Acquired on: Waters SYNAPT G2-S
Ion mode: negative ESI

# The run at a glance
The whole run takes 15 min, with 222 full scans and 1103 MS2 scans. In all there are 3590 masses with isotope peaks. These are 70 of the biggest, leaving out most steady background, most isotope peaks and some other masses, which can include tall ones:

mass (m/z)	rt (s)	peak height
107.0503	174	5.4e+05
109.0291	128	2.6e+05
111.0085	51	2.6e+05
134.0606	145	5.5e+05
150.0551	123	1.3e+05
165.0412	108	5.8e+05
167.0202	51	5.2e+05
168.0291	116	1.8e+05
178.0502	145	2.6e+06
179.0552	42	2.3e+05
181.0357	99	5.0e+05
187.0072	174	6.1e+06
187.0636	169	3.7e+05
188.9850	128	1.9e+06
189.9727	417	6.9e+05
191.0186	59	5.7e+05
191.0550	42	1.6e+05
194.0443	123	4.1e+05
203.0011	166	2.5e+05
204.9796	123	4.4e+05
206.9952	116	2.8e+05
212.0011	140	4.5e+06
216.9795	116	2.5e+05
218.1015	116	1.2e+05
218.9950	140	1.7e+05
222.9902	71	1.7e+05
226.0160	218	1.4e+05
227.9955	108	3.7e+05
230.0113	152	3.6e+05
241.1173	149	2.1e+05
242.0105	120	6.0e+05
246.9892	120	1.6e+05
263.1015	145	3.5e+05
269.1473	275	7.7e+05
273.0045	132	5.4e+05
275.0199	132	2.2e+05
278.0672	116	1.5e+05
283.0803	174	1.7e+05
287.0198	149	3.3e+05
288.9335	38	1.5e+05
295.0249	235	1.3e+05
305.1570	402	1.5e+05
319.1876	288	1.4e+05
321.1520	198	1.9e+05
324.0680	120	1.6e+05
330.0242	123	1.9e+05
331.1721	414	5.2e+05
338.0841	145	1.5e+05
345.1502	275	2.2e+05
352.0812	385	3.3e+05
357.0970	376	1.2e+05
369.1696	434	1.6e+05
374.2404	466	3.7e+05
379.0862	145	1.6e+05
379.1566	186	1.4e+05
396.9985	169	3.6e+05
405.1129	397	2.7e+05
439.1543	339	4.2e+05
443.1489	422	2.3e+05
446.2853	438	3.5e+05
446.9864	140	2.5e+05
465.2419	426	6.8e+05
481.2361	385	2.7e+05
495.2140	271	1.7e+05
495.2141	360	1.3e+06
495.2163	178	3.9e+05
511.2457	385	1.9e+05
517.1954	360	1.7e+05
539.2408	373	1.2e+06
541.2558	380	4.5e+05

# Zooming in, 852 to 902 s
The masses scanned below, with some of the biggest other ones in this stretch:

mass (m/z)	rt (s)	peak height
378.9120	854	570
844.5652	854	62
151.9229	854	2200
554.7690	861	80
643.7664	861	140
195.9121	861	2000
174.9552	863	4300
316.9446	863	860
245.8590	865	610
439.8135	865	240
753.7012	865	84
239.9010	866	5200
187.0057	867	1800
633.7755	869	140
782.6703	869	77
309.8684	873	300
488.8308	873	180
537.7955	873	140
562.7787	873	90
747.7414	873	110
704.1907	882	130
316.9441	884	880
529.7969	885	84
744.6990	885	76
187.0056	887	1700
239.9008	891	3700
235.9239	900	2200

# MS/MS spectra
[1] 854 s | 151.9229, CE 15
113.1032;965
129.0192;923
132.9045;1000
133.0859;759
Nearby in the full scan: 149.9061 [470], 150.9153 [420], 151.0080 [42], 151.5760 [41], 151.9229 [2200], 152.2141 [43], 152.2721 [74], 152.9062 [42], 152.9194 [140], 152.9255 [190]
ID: Reads as inorganic or metal-containing ion. A better scan would help confirm this. Confidence 0.78.

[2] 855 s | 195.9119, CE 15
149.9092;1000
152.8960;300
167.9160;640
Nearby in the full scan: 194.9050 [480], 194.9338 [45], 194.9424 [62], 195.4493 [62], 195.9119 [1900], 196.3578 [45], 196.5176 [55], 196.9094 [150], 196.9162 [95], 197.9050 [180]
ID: Ion formula probably C5HCl3NO-.

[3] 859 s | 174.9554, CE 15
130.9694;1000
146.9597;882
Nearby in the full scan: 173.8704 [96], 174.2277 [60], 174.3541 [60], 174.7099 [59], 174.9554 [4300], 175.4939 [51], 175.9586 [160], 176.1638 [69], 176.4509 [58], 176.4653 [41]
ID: Reads as inorganic or metal-containing ion. A better scan would help confirm this. Confidence 0.78.

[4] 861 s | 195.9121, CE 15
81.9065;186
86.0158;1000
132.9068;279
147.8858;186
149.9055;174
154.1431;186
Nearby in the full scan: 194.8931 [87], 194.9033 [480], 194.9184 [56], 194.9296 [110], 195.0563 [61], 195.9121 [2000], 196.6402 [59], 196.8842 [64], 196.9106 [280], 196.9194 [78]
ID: Ion formula probably C5HCl3NO-. A better scan would help confirm this. Some main peaks are unassigned, so the spectrum may be mixed.

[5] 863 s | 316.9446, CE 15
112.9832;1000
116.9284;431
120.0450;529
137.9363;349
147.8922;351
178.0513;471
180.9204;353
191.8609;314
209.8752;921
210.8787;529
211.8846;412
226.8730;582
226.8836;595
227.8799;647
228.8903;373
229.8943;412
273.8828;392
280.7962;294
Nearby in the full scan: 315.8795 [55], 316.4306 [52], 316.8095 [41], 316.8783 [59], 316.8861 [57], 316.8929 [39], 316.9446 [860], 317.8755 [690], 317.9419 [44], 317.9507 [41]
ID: Reads as inorganic or metal-containing ion. A better scan would help confirm this. Confidence 0.78.

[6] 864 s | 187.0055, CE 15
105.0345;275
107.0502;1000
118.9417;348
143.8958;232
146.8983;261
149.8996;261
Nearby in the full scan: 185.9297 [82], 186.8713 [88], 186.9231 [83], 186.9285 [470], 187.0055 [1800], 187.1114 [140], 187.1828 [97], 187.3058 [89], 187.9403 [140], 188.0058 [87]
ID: Likely formula C7H8O4S ([M-H]-, ion C7H7O4S-). A better scan would help confirm this. Confidence 0.82.
Structure candidates for C7H8O4S [M-H]-, most likely first:
- 21% p-Cresol sulfate, Cc1ccc(OS(=O)(=O)O)cc1
- 8% o-cresol sulfate, Cc1ccccc1OS(=O)(=O)O
- 71% none of these
Fragment ions:
- 105.0345 C7H5O- (H2O3S lost)
- 107.0502 C7H7O- (SO3 lost)

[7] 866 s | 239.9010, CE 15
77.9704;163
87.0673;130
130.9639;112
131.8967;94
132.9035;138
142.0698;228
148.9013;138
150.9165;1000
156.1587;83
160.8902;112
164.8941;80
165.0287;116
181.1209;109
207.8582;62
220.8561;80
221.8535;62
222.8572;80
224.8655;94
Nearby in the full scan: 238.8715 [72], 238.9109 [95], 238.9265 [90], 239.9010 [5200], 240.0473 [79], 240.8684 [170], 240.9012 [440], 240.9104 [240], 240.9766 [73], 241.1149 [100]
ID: Reads as inorganic or metal-containing ion. A better scan would help confirm this. Confidence 0.78.

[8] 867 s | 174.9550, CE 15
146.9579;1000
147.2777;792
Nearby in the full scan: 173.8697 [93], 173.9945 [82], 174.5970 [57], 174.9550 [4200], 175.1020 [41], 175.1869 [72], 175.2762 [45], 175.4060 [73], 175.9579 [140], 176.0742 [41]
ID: Reads as inorganic or metal-containing ion. A better scan would help confirm this. Confidence 0.78.

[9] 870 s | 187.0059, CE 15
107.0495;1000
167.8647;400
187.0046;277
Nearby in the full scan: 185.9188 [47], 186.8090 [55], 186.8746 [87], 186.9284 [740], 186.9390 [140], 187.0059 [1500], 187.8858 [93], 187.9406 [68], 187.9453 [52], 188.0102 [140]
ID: Likely formula C7H8O4S ([M-H]-, ion C7H7O4S-). A better scan would help confirm this. Confidence 0.90.
Structure candidates for C7H8O4S [M-H]-, most likely first:
- 14% p-Cresol sulfate, Cc1ccc(OS(=O)(=O)O)cc1
- 10% (3-methylphenyl) hydrogen sulfate, Cc1cccc(OS(=O)(=O)O)c1
- 8% o-cresol sulfate, Cc1ccccc1OS(=O)(=O)O
- 3% 2-methyl-5-oxocyclohexa-1,3-diene-1-sulfonic acid, CC1=C(S(=O)(=O)O)CC(=O)C=C1
- 65% none of these
Fragment ions:
- 107.0495 C7H7O- (SO3 lost)

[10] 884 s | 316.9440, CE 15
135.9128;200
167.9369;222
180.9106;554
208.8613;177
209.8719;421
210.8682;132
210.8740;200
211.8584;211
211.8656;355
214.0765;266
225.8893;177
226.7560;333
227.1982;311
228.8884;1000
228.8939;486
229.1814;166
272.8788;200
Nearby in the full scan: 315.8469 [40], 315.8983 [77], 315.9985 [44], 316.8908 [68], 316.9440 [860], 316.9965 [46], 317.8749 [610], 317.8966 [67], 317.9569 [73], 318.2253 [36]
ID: Reads as inorganic or metal-containing ion. A better scan would help confirm this. Confidence 0.76.

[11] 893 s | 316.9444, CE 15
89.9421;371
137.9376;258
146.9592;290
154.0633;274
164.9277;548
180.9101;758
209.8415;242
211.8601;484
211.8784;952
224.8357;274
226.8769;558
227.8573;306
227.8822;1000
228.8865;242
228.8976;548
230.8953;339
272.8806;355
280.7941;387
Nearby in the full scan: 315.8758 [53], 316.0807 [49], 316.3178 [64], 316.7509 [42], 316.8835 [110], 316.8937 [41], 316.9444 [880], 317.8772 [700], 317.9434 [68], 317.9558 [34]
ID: Reads as inorganic or metal-containing ion. A better scan would help confirm this. Confidence 0.75.

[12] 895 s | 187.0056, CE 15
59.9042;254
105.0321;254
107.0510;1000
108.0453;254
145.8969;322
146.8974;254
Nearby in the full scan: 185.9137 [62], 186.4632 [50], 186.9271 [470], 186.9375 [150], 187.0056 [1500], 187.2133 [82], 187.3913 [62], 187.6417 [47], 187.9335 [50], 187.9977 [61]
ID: The ion is C7H7O4S-. A better scan would help confirm this. Some main peaks are unassigned, so the spectrum may be mixed.

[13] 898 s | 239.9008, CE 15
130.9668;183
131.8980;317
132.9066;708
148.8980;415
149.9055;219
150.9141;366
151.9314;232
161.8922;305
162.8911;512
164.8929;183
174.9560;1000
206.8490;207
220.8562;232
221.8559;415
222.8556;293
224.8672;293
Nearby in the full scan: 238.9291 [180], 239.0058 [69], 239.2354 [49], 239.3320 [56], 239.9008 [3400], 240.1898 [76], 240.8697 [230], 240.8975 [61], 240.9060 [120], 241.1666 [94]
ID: Reads as inorganic or metal-containing ion. Confidence 0.80.

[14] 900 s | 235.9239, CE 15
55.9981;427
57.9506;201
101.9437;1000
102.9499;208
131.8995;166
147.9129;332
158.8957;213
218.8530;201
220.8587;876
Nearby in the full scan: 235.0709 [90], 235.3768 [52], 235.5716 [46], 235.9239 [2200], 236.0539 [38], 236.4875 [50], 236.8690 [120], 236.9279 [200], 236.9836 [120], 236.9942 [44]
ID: Reads as inorganic or metal-containing ion. A better scan would help confirm this. Confidence 0.78.

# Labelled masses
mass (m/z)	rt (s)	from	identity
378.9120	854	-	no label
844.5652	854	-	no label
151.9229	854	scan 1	probably an inorganic or metal-containing ion
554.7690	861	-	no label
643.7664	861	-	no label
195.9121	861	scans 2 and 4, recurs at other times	tentatively C5HCl3NO- (perhaps background, or a peak's tail)
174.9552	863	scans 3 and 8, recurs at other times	probably an inorganic or metal-containing ion (perhaps background, or a peak's tail)
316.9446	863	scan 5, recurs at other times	probably an inorganic or metal-containing ion (perhaps background, or a peak's tail)
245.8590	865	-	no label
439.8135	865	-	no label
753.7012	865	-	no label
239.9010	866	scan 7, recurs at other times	probably an inorganic or metal-containing ion (perhaps background, or a peak's tail)
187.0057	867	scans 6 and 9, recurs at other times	probably C7H8O4S [M-H]- (perhaps background, or a peak's tail)
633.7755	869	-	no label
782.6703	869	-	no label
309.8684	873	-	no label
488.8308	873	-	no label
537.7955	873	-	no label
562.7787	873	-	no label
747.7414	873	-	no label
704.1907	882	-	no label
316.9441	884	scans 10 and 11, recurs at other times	probably an inorganic or metal-containing ion (perhaps background, or a peak's tail)
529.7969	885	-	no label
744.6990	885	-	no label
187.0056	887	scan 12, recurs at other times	probably C7H7O4S- (the spectrum may be mixed) (perhaps background, or a peak's tail)
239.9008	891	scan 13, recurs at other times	probably an inorganic or metal-containing ion (perhaps background, or a peak's tail)
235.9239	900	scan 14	probably an inorganic or metal-containing ion